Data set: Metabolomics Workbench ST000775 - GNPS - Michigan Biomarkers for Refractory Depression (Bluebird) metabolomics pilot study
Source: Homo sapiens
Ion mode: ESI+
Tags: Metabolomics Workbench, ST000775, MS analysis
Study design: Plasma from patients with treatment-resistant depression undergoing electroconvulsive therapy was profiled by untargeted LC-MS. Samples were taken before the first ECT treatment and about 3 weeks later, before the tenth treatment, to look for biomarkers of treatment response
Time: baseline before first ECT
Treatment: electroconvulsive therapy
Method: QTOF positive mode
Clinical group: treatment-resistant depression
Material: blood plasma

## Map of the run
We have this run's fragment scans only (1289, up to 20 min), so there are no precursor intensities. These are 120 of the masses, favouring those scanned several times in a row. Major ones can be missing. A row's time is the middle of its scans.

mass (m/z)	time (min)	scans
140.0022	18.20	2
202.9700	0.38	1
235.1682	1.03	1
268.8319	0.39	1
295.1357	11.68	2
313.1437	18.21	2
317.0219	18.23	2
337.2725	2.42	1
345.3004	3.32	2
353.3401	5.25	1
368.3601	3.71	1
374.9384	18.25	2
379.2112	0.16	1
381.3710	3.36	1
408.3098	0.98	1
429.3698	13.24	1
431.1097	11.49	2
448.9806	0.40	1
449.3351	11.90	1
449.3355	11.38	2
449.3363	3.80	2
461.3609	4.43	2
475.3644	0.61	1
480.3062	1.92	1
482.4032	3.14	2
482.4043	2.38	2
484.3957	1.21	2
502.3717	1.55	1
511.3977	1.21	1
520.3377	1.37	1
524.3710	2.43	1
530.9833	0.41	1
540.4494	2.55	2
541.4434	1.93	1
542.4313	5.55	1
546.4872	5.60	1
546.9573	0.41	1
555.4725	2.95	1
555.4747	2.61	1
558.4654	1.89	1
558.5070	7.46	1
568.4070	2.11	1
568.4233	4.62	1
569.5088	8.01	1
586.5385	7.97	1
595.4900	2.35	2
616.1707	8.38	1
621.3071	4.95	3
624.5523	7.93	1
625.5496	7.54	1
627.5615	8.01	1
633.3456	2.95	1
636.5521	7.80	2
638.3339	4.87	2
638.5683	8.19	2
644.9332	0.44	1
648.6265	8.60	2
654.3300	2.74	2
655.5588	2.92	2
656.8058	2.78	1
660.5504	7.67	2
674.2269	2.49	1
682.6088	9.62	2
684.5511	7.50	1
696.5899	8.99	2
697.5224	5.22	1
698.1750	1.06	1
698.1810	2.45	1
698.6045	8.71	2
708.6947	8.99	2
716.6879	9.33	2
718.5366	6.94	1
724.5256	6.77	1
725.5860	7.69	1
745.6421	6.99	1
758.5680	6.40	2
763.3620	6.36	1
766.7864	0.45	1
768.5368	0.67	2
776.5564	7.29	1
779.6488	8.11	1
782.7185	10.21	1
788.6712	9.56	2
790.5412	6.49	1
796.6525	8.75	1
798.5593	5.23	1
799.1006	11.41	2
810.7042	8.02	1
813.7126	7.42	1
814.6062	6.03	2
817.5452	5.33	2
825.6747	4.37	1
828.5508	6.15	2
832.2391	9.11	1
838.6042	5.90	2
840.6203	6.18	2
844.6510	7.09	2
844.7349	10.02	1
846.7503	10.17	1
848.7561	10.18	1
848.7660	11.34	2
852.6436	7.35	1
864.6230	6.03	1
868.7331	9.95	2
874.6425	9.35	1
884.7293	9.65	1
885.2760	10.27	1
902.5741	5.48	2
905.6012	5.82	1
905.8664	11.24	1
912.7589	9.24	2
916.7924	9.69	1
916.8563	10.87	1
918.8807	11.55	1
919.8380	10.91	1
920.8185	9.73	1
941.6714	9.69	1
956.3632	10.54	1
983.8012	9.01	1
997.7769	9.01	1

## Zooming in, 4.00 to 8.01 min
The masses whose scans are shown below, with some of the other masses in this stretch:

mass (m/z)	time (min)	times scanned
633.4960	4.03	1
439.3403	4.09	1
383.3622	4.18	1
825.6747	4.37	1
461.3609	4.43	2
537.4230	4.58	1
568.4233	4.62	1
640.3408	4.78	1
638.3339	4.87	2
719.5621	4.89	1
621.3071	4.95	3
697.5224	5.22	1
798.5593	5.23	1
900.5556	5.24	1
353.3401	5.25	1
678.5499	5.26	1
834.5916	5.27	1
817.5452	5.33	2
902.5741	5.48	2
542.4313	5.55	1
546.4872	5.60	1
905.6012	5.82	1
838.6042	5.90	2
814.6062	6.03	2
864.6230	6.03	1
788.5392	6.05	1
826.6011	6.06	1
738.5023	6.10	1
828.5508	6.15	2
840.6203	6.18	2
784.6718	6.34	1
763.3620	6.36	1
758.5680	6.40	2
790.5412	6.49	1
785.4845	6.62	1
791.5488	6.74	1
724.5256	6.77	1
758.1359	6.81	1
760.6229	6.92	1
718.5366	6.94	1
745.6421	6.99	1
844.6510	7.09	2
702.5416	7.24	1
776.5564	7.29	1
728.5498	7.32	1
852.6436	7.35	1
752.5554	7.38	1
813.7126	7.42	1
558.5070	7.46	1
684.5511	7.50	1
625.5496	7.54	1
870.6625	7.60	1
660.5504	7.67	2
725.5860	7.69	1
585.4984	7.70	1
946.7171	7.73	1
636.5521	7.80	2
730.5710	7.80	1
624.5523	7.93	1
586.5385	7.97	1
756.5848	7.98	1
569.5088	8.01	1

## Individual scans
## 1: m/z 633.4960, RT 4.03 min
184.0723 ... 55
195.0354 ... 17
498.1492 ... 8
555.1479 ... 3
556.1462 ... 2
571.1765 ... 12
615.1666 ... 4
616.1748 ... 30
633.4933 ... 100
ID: Fragments are those of a sphingomyelin. Mass fits SM 29:1;O2, C34H69N2O6P, as [M+H]+.

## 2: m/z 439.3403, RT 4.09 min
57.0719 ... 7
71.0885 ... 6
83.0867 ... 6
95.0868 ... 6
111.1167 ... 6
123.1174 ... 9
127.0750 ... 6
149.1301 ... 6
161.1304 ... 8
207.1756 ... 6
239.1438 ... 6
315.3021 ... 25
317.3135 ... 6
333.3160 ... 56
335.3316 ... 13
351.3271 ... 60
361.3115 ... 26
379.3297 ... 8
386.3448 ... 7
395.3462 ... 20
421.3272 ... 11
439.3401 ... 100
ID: Assigned ions: 361.3115 C24H41O2+, 351.3271 C23H43O2+, 335.3316 C23H43O+, 333.3160 C23H41O+. Ion C26H47O5+, likely [M+H]+ of C26H46O5; structure open. Estimated probability 0.92.
Chance of each structure for C26H46O5 [M+H]+:
  CCCCCCCCCCCCCCCCCC=C1CC(CO)(COC(C)=O)OC1=O 46%
  not listed 54%

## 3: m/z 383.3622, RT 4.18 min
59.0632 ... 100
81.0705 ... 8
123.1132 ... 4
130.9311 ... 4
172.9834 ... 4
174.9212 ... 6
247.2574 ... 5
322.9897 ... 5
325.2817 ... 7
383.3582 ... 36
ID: Ion formula probably C23H47N2O2+. Another ion of the same compound would help confirm this.

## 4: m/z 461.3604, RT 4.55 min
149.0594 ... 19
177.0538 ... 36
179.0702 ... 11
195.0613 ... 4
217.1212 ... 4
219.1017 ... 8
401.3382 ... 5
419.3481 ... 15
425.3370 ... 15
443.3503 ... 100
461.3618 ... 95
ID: Peaks explained: 443.3503 C29H47O3+, 219.1017 C13H15O3+, 217.1212 C14H17O2+, 179.0702 C10H11O3+, 177.0538 C10H9O3+, 149.0594 C9H9O2+. The ion is C29H49O4+. Estimated probability 0.99. Class: Prenol lipids.

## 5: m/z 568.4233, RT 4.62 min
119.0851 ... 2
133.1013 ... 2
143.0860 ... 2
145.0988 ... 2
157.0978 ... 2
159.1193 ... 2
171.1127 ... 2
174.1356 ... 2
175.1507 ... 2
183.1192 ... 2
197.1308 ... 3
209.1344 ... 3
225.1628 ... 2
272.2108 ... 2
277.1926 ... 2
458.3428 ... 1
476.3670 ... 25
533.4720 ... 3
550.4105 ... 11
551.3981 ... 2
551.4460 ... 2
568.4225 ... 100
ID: Fragments with one fitting formula: 143.0860 C11H11+, 133.1013 C10H13+, 119.0851 C9H11+.

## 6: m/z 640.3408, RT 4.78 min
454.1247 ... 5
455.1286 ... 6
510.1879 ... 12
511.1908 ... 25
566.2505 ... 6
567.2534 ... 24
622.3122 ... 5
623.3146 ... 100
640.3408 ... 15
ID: Formula candidates: C31H50N3O11+, score 0.21.

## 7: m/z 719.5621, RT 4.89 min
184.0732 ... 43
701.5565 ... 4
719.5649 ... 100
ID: Precursor loses H2O to 701.5565. Peaks explained: 701.5565 C39H78N2O6P+, 184.0732 C5H15NO4P+. Ion C39H80N2O7P+, likely [M+H]+ of C39H79N2O7P; structure open. Estimated probability 0.89.

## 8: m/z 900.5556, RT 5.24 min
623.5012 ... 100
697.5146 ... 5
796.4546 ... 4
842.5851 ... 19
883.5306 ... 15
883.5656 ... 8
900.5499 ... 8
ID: Level 3: PI 38:6 | C47H79O13P | [M+NH4]+.

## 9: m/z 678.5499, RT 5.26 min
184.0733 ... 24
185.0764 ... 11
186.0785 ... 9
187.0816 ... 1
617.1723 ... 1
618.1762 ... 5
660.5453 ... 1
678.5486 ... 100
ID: Formula candidates: C36H77N3O6P+, score 0.11.

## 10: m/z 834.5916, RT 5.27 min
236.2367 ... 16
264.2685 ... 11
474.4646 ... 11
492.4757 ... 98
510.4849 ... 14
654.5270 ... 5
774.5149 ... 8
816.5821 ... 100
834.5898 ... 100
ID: Neutral losses: H2O (water) to 816.5821. C44H83NO13, [M+H]+: Hex2Cer 32:1;O2 or an isomer (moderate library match).

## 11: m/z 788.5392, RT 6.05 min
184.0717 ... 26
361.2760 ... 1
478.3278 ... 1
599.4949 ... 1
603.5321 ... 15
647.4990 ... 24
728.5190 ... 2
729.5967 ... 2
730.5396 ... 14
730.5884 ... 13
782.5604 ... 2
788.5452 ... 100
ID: Assigned ions: 730.5396 C40H77NO8P+, 728.5190 C40H75NO8P+, 647.4990 C36H72O7P+, 603.5321 C39H71O4+. [M+H]+ of PS 36:2, C42H78NO10P (rule-based lipid annotation).

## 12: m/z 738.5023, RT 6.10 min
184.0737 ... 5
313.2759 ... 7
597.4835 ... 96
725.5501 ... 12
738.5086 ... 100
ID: The ion is C41H73NO8P+.

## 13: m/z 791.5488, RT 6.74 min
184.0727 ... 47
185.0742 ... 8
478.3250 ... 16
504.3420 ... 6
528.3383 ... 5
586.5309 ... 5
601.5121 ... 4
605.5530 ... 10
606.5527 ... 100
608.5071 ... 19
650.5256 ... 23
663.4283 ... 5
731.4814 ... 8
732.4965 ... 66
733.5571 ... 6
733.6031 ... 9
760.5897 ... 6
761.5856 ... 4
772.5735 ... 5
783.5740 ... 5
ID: Assigned product ions: 731.4814 C39H72O10P+, 650.5256 C39H73NO4P+, 184.0727 C5H15NO4P+. Ion formula probably C41H80N2O10P+. Estimated probability 0.75.

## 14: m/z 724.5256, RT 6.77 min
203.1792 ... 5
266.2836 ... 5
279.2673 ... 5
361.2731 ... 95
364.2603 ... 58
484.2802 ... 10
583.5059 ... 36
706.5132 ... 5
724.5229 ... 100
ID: Fragments: 583.5059 C39H67O3+, 364.2603 C18H39NO4P+, 361.2731 C23H37O3+. A weak lead: PE O-36:5, C41H74NO7P, [M+H]+. Estimated probability 0.59.

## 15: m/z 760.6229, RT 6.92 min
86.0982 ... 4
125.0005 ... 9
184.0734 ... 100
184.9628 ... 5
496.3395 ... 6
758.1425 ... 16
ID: Fragments: 496.3395 C24H51NO7P+, 184.0734 C5H15NO4P+, 125.0005 C2H6O4P+. Probably PC O-35:1, C43H86NO7P, as [M+H]+. Estimated probability 0.89.

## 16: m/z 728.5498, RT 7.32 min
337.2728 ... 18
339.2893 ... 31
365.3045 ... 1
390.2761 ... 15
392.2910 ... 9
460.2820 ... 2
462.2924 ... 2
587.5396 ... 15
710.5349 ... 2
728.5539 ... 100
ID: Fragment formulas: 339.2893 C21H39O3+, 337.2728 C21H37O3+. Ion C41H79NO7P+, likely [M+H]+ of C41H78NO7P; structure open. Estimated probability 0.99.

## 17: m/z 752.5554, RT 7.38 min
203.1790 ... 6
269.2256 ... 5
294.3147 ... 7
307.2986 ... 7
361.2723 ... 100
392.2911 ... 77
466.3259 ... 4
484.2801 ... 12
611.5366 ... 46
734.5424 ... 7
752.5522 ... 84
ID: Assigned product ions: 484.2801 C25H43NO6P+, 392.2911 C20H43NO4P+, 361.2723 C23H37O3+. PE O-38:5, C43H78NO7P, [M+H]+ (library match).

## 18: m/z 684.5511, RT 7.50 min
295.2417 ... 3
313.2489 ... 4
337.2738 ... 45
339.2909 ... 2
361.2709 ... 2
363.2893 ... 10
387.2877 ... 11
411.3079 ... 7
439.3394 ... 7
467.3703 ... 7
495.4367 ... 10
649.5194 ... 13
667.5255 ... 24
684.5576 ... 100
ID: Assigned product ions: 649.5194 C43H69O4+, 387.2877 C25H39O3+, 337.2738 C21H37O3+. Lipid: DG 18:2_22:5 (C43H70O5, [M+NH4]+).

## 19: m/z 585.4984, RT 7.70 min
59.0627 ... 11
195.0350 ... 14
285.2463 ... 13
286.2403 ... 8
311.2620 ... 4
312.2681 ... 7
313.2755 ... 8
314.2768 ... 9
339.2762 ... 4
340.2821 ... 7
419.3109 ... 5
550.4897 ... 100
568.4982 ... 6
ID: Formula candidates: C37H65N2O3+, score 0.09.

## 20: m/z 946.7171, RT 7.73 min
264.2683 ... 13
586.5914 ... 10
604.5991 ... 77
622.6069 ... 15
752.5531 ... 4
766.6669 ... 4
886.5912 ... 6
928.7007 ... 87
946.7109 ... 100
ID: Marker ions: 264.2683 d18:1 sphingoid base. [M+H]+ of C52H99NO13. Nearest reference: Hex2Cer 18:1;O2/22:0; the fit is partial.

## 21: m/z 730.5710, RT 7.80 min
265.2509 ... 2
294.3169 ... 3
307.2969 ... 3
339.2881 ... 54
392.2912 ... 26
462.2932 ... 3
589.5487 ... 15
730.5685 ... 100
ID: Fragment formulas: 392.2912 C20H43NO4P+, 339.2881 C21H39O3+. Tentative: PE O-36:2 (C41H80NO7P, [M+H]+).

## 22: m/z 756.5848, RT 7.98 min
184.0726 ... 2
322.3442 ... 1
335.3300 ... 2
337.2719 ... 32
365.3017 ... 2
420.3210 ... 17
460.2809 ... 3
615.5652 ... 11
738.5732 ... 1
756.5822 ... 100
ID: Assigned ions: 460.2809 C23H43NO6P+, 337.2719 C21H37O3+, 184.0726 C5H15NO4P+. The ion is best explained as C43H83NO7P+.

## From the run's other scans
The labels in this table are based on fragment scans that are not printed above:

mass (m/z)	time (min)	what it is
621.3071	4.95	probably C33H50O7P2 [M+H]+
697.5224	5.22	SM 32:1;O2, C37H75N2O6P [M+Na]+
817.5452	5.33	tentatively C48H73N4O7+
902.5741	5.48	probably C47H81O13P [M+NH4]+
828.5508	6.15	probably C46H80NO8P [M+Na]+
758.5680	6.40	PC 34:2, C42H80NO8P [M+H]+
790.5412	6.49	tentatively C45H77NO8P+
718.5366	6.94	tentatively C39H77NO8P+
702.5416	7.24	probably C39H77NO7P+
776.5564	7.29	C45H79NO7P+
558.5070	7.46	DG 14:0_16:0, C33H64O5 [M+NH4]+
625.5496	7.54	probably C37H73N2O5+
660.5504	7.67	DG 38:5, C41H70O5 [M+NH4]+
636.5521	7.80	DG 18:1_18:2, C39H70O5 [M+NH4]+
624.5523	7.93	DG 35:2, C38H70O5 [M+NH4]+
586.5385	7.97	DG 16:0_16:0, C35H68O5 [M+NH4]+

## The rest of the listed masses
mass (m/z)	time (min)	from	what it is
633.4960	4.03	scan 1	SM 29:1;O2, C34H69N2O6P [M+H]+
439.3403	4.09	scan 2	probably C26H46O5 [M+H]+
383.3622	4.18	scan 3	tentatively C23H47N2O2+
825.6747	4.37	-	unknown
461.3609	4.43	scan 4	C29H49O4+
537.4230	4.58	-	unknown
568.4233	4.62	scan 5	unknown
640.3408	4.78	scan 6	unknown
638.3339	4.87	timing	probably [M+NH4]+ of the molecule that gives 621.3071 (C33H50O7P2)
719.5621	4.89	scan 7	probably C39H79N2O7P [M+H]+
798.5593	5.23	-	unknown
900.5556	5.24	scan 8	PI 38:6, C47H79O13P [M+NH4]+
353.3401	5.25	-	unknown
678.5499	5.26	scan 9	unknown
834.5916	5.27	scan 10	tentatively Hex2Cer 32:1;O2 or an isomer, C44H83NO13 [M+H]+
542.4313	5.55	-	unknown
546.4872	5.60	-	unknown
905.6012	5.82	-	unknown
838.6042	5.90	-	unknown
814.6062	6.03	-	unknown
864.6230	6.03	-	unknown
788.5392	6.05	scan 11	PS 36:2, C42H78NO10P [M+H]+
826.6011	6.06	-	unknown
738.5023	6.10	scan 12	probably C41H73NO8P+
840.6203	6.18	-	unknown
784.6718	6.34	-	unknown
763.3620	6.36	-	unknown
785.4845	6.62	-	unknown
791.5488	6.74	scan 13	tentatively C41H80N2O10P+
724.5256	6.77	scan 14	tentatively PE O-36:5, C41H74NO7P [M+H]+
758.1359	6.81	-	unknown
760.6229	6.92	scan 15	likely PC O-35:1, C43H86NO7P [M+H]+
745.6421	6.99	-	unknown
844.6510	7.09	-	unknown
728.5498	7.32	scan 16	probably C41H78NO7P [M+H]+
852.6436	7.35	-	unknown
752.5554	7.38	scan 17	putatively PE O-38:5, C43H78NO7P [M+H]+
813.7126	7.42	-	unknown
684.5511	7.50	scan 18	DG 18:2_22:5, C43H70O5 [M+NH4]+
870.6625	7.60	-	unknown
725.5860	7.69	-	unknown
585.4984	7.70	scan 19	unknown
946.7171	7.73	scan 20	tentatively Hex2Cer 18:1;O2/22:0 or an isomer, C52H99NO13 [M+H]+
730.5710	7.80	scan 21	tentatively PE O-36:2 or an isomer, C41H80NO7P [M+H]+
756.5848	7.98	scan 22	C43H83NO7P+
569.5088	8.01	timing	probably [M+H]+ of the molecule that gives 586.5385 (DG 16:0_16:0)

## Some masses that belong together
- At 4.95 min, 2 masses probably come from one molecule, C33H50O7P2: 621.3071 [M+H]+ and 638.3339 [M+NH4]+.
- At 7.97 min, 2 masses probably come from one molecule, DG 16:0_16:0 (C35H68O5): 586.5385 [M+NH4]+ and 569.5088 [M+H]+.